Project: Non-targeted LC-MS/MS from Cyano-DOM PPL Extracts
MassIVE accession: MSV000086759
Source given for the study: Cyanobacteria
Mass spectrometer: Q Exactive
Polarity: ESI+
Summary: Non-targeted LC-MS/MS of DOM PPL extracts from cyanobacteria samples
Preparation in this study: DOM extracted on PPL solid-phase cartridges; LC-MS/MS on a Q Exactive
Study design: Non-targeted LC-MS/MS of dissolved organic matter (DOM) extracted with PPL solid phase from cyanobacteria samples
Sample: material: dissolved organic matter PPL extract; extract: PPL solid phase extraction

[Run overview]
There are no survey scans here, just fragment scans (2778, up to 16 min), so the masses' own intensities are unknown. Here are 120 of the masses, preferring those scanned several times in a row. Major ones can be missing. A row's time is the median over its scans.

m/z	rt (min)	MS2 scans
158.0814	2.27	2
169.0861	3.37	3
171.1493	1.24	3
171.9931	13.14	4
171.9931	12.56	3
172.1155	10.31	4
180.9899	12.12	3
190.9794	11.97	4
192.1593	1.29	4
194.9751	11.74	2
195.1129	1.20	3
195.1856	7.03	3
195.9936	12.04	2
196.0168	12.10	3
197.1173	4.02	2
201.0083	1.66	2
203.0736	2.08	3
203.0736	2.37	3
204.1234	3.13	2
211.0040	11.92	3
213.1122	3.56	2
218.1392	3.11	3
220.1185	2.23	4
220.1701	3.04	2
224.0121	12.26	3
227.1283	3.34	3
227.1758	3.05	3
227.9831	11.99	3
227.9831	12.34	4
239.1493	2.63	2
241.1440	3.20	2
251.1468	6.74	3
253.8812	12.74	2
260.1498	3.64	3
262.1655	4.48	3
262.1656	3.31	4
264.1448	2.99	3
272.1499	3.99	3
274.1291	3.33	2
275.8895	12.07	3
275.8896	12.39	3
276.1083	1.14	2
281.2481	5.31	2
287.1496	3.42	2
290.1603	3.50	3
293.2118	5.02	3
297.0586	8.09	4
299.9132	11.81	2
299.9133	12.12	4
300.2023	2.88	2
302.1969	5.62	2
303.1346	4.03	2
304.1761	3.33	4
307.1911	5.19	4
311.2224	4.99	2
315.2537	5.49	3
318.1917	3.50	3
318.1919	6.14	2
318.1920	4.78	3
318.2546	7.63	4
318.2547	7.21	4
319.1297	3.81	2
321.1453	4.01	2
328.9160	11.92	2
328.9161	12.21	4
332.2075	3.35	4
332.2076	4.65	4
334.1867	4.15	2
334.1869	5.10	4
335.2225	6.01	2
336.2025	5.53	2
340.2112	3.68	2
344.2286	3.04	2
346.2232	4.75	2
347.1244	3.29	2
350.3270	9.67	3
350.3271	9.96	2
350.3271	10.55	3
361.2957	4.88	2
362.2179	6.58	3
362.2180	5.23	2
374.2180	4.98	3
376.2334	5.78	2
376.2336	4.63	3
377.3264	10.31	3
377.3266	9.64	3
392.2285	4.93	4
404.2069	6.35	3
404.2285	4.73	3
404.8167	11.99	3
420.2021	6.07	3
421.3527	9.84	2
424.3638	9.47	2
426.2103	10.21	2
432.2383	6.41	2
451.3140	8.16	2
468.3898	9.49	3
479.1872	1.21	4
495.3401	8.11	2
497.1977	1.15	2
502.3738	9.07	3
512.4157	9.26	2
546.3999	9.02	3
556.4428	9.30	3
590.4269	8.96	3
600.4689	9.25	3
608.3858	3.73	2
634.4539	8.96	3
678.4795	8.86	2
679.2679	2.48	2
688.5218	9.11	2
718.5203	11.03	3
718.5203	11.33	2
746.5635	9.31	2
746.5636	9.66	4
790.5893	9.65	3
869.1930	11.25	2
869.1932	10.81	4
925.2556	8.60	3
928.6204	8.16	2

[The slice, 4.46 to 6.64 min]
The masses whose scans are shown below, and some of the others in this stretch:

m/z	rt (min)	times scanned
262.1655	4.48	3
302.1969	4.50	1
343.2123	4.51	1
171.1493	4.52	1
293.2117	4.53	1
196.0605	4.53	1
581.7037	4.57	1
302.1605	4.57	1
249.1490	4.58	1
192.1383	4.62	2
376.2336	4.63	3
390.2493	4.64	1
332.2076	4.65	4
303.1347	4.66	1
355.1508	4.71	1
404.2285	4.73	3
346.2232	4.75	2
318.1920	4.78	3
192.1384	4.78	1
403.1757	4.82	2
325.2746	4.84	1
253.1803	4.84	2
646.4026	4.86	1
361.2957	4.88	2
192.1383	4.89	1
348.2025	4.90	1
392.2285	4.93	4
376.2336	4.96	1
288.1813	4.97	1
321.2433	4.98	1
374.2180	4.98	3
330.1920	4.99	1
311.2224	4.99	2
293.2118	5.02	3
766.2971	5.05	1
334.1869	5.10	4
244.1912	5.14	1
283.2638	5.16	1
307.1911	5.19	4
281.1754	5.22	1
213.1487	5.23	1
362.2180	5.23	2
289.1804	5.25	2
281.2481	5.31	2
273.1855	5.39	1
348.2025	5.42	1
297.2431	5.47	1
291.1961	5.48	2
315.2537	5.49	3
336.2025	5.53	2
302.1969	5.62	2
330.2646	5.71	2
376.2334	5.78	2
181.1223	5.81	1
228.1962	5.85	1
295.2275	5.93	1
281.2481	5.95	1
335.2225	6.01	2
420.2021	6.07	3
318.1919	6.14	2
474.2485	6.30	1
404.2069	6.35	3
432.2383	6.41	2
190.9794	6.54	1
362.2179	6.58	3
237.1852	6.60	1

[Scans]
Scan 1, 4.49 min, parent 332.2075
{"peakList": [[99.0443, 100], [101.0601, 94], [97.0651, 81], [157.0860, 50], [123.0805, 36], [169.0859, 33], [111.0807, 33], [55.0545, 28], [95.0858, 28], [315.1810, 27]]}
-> The ion is C16H30NO6+.
Fragment ions: 55.0545: C4H7+; 95.0858: C7H11+; 97.0651: C6H9O+; 99.0443: C5H7O2+; 101.0601: C5H9O2+; 111.0807: C7H11O+; 123.0805: C8H11O+; 157.0860: C8H13O3+; 169.0859: C9H13O3+; 315.1810: C16H27O6+

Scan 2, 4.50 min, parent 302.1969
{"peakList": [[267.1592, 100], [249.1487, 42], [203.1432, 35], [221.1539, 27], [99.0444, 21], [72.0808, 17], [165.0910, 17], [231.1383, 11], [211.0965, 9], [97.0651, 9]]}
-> The ion is C15H28NO5+.
Fragment ions: 97.0651: C6H9O+; 99.0444: C5H7O2+; 165.0910: C10H13O2+; 203.1432: C14H19O+; 221.1539: C14H21O2+; 231.1383: C15H19O2+; 249.1487: C15H21O3+; 267.1592: C15H23O4+

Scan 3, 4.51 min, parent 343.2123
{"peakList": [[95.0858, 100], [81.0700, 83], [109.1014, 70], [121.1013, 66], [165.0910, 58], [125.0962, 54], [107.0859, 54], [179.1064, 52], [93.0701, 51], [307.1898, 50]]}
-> The ion is C18H31O6+.
Fragment ions: 81.0700: C6H9+; 93.0701: C7H9+; 95.0858: C7H11+; 107.0859: C8H11+; 109.1014: C8H13+; 121.1013: C9H13+; 125.0962: C8H13O+; 165.0910: C10H13O2+; 179.1064: C11H15O2+; 307.1898: C18H27O4+

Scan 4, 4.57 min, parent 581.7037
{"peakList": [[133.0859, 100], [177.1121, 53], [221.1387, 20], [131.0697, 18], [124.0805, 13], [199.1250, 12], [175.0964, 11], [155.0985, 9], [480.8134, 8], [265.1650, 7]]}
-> Small ions: 133.0859 C6H13O3+. Often a marker: 133.0859 (polyethylene glycol unit); isomers are possible.

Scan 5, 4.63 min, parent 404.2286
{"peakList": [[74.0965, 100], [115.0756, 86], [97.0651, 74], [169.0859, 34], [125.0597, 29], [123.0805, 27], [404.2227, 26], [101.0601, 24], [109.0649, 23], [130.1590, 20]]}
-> The ion is C19H34NO8+.
Fragment ions: 97.0651: C6H9O+; 101.0601: C5H9O2+; 109.0649: C7H9O+; 115.0756: C6H11O2+; 123.0805: C8H11O+; 125.0597: C7H9O2+; 169.0859: C9H13O3+

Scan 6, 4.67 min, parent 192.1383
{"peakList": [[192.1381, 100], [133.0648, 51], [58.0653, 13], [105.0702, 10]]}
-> The ion is C12H18NO+.
Fragment ions: 58.0653: C3H8N+; 105.0702: C8H9+; 133.0648: C9H9O+; 192.1381: C12H18NO+ precursor

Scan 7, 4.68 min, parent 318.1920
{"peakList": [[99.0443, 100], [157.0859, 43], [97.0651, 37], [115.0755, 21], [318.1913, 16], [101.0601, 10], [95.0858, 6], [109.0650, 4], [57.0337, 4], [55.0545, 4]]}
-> The ion is C15H28NO6+.
Fragment ions: 55.0545: C4H7+; 57.0337: C3H5O+; 95.0858: C7H11+; 97.0651: C6H9O+; 99.0443: C5H7O2+; 101.0601: C5H9O2+; 109.0650: C7H9O+; 115.0755: C6H11O2+; 157.0859: C8H13O3+; 318.1913: C15H28NO6+ precursor

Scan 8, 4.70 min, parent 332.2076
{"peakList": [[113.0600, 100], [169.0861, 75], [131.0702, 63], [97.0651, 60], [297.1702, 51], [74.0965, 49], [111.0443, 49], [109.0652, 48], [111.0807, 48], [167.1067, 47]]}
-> Ion formula probably C16H30NO6+.
Fragment ions: 97.0651: C6H9O+; 109.0652: C7H9O+; 111.0443: C6H7O2+; 111.0807: C7H11O+; 113.0600: C6H9O2+; 131.0702: C6H11O3+; 167.1067: C10H15O2+; 169.0861: C9H13O3+; 297.1702: C16H25O5+

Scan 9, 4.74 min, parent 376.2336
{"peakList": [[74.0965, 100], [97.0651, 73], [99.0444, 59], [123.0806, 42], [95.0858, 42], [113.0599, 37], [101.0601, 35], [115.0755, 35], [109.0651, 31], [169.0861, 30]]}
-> The ion is C18H34NO7+.
Fragment ions: 95.0858: C7H11+; 97.0651: C6H9O+; 99.0444: C5H7O2+; 101.0601: C5H9O2+; 109.0651: C7H9O+; 113.0599: C6H9O2+; 115.0755: C6H11O2+; 123.0806: C8H11O+; 169.0861: C9H13O3+

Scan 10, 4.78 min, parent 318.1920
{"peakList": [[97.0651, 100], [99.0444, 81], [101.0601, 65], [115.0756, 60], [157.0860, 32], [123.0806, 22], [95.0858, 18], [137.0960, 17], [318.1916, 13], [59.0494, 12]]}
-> The ion is C15H28NO6+.
Fragment ions: 59.0494: C3H7O+; 95.0858: C7H11+; 97.0651: C6H9O+; 99.0444: C5H7O2+; 101.0601: C5H9O2+; 115.0756: C6H11O2+; 123.0806: C8H11O+; 137.0960: C9H13O+; 157.0860: C8H13O3+; 318.1916: C15H28NO6+ precursor

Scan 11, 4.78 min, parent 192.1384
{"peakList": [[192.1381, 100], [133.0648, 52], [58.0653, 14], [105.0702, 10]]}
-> The ion is C12H18NO+.
Fragment ions: 58.0653: C3H8N+; 105.0702: C8H9+; 133.0648: C9H9O+; 192.1381: C12H18NO+ precursor

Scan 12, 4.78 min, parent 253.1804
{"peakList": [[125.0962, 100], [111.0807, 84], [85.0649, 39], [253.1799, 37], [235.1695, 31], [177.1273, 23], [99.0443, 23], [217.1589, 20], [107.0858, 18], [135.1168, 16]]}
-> The ion is C15H25O3+.
Fragment ions: 85.0649: C5H9O+; 99.0443: C5H7O2+; 107.0858: C8H11+; 111.0807: C7H11O+; 125.0962: C8H13O+; 135.1168: C10H15+; 177.1273: C12H17O+; 217.1589: C15H21O+; 235.1695: C15H23O2+; 253.1799: C15H25O3+ precursor

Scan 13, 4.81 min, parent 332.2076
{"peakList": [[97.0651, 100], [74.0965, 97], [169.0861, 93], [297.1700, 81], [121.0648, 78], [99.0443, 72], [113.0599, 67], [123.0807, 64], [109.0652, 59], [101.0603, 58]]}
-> The ion is C16H30NO6+.
Fragment ions: 97.0651: C6H9O+; 99.0443: C5H7O2+; 101.0603: C5H9O2+; 109.0652: C7H9O+; 113.0599: C6H9O2+; 121.0648: C8H9O+; 123.0807: C8H11O+; 169.0861: C9H13O3+; 297.1700: C16H25O5+

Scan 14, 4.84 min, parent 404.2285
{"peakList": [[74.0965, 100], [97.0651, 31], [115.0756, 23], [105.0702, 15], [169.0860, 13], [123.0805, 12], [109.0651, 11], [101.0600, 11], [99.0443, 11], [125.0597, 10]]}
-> Ion formula probably C19H34NO8+.
Fragment ions: 97.0651: C6H9O+; 99.0443: C5H7O2+; 101.0600: C5H9O2+; 105.0702: C8H9+; 109.0651: C7H9O+; 115.0756: C6H11O2+; 123.0805: C8H11O+; 125.0597: C7H9O2+; 169.0860: C9H13O3+

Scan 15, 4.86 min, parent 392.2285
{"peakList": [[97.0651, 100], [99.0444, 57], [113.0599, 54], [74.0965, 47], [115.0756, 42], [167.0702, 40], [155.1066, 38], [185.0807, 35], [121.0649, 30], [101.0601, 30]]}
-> The ion is C18H34NO8+.
Fragment ions: 97.0651: C6H9O+; 99.0444: C5H7O2+; 101.0601: C5H9O2+; 113.0599: C6H9O2+; 115.0756: C6H11O2+; 121.0649: C8H9O+; 155.1066: C9H15O2+; 167.0702: C9H11O3+; 185.0807: C9H13O4+

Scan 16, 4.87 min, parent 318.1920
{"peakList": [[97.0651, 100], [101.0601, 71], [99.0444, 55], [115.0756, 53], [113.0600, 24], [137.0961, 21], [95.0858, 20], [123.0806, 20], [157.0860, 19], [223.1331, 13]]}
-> The ion is C15H28NO6+.
Fragment ions: 95.0858: C7H11+; 97.0651: C6H9O+; 99.0444: C5H7O2+; 101.0601: C5H9O2+; 113.0600: C6H9O2+; 115.0756: C6H11O2+; 123.0806: C8H11O+; 137.0961: C9H13O+; 157.0860: C8H13O3+; 223.1331: C13H19O3+

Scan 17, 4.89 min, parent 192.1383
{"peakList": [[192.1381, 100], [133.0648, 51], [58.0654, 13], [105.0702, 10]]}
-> The ion is C12H18NO+.
Fragment ions: 58.0654: C3H8N+; 105.0702: C8H9+; 133.0648: C9H9O+; 192.1381: C12H18NO+ precursor

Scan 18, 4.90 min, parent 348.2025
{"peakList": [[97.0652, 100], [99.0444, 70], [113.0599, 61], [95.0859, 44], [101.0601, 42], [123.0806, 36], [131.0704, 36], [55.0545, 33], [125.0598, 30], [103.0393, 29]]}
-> The ion is C16H30NO7+.
Fragment ions: 55.0545: C4H7+; 95.0859: C7H11+; 97.0652: C6H9O+; 99.0444: C5H7O2+; 101.0601: C5H9O2+; 103.0393: C4H7O3+; 113.0599: C6H9O2+; 123.0806: C8H11O+; 125.0598: C7H9O2+; 131.0704: C6H11O3+

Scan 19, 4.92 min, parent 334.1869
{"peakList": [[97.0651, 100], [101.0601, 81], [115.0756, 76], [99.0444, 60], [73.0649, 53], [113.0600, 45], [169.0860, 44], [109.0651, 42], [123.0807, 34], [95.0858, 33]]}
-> The ion is C15H28NO7+.
Fragment ions: 73.0649: C4H9O+; 95.0858: C7H11+; 97.0651: C6H9O+; 99.0444: C5H7O2+; 101.0601: C5H9O2+; 109.0651: C7H9O+; 113.0600: C6H9O2+; 115.0756: C6H11O2+; 123.0807: C8H11O+; 169.0860: C9H13O3+

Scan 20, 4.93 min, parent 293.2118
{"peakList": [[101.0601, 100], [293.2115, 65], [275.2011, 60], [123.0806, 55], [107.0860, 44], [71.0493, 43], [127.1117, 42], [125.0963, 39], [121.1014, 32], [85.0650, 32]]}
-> The ion is C18H29O3+.
Fragment ions: 71.0493: C4H7O+; 85.0650: C5H9O+; 101.0601: C5H9O2+; 107.0860: C8H11+; 121.1014: C9H13+; 123.0806: C8H11O+; 125.0963: C8H13O+; 127.1117: C8H15O+; 275.2011: C18H27O2+; 293.2115: C18H29O3+ precursor

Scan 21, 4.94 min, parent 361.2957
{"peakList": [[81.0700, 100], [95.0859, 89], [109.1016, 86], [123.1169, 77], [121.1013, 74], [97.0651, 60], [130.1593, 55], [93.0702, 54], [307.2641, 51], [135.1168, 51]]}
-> Ion C20H41O5+, likely [M+H]+ of C20H40O5; structure open.
Fragment ions: 81.0700: C6H9+; 93.0702: C7H9+; 95.0859: C7H11+; 97.0651: C6H9O+; 109.1016: C8H13+; 121.1013: C9H13+; 123.1169: C9H15+; 135.1168: C10H15+; 307.2641: C20H35O2+

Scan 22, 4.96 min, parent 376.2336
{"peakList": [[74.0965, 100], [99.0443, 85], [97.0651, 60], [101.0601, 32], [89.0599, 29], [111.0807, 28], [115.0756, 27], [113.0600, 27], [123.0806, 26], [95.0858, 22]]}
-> The ion is C18H34NO7+.
Fragment ions: 89.0599: C4H9O2+; 95.0858: C7H11+; 97.0651: C6H9O+; 99.0443: C5H7O2+; 101.0601: C5H9O2+; 111.0807: C7H11O+; 113.0600: C6H9O2+; 115.0756: C6H11O2+; 123.0806: C8H11O+

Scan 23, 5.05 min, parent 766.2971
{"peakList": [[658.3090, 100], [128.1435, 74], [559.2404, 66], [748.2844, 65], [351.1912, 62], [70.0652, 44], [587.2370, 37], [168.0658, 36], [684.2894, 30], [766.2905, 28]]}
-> Mass differences fit H2O to 748.2844. Small ions: 168.0658 C8H10NO3+, 128.1435 C8H18N+, 70.0652 C4H8N+. Often a marker: 70.0652 (proline immonium); isomers are possible.

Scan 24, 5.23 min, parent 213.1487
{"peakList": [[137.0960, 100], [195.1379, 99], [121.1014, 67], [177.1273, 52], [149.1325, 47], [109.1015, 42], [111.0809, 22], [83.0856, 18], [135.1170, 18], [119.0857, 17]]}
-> Mass differences fit H2O to 195.1379, 2 H2O to 177.1273, CH2O2 + H2O to 149.1325. Small ions: 149.1325 C11H17+, 137.0960 C9H13O+, 135.1170 C10H15+, 121.1014 C9H13+, 111.0809 C7H11O+, 109.1015 C8H13+, 83.0856 C6H11+.

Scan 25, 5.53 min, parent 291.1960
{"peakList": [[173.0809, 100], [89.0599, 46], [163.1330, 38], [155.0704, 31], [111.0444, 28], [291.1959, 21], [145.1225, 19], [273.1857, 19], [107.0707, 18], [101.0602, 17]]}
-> The ion is C18H27O3+.
Fragment ions: 101.0602: C5H9O2+; 107.0707: C4H11O3+; 111.0444: C6H7O2+; 145.1225: C8H17O2+; 155.0704: C8H11O3+; 163.1330: C8H19O3+; 273.1857: C18H25O2+; 291.1959: C18H27O3+ precursor

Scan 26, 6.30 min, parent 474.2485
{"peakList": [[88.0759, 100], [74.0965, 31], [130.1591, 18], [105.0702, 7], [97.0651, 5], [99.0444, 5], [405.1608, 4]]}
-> Tentative formulas, best first: C26H36NO7+, score 0.52; C19H41NO10P+, score 0.12. If C26H36NO7+: assigned product ions: 105.0702 C8H9+, 99.0444 C5H7O2+, 97.0651 C6H9O+.

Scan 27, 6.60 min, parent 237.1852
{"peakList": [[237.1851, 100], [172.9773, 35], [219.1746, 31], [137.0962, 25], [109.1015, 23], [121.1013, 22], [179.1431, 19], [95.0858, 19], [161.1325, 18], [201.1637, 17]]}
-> The ion is C15H25O2+. Likely class: Prenol lipids.
Fragment ions: 95.0858: C7H11+; 109.1015: C8H13+; 121.1013: C9H13+; 137.0962: C9H13O+; 161.1325: C12H17+; 179.1431: C12H19O+; 201.1637: C15H21+; 219.1746: C15H23O+; 237.1851: C15H25O2+ precursor

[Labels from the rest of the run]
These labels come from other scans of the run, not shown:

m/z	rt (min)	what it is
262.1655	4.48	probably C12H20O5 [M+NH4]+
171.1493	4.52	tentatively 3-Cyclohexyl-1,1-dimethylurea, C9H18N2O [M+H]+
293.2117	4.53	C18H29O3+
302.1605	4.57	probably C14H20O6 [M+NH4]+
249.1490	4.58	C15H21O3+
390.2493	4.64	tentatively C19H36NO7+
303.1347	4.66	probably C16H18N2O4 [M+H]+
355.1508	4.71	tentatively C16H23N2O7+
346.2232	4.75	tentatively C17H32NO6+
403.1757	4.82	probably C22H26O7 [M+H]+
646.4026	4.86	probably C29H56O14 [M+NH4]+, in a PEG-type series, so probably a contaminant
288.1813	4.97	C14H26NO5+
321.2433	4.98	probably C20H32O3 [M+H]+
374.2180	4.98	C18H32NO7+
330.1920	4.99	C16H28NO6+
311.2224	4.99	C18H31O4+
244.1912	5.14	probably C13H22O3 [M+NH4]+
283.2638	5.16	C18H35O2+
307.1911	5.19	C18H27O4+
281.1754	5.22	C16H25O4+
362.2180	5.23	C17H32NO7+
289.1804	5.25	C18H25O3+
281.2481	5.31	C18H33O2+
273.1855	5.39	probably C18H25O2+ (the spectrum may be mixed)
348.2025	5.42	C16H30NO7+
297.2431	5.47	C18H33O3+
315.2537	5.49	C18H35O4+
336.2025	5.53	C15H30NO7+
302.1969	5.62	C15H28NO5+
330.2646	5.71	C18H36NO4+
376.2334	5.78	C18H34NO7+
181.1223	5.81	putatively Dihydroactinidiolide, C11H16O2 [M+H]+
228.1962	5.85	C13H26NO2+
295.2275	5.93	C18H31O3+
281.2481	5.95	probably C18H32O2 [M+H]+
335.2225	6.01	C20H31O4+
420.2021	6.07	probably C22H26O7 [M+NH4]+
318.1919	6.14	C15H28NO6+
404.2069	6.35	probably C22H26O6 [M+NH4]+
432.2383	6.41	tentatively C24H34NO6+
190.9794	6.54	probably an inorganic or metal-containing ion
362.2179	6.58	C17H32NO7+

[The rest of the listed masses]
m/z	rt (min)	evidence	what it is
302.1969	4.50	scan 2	C15H28NO5+
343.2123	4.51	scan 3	C18H31O6+
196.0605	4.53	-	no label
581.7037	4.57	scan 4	no label
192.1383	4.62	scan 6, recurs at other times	C12H18NO+ (perhaps background, or a peak's tail)
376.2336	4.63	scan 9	C18H34NO7+
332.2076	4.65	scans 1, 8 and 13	C16H30NO6+
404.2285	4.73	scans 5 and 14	C19H34NO8+
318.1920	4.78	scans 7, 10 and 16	C15H28NO6+
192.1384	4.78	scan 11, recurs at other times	C12H18NO+ (perhaps background, or a peak's tail)
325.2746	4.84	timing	probably [M+H-2H2O]+ of the molecule that gives 361.2957 (C20H40O5)
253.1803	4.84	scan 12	C15H25O3+
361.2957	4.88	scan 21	probably C20H40O5 [M+H]+
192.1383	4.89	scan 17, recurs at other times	C12H18NO+ (perhaps background, or a peak's tail)
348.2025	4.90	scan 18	C16H30NO7+
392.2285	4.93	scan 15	C18H34NO8+
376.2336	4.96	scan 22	C18H34NO7+
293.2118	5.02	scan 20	C18H29O3+
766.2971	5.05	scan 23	no label
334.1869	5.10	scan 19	C15H28NO7+
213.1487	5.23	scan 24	no label
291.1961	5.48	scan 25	C18H27O3+
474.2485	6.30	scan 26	no label
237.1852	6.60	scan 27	C15H25O2+

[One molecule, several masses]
- At 4.88 min, 2 masses probably come from one molecule, C20H40O5: 361.2957 [M+H]+ and 325.2746 [M+H-2H2O]+.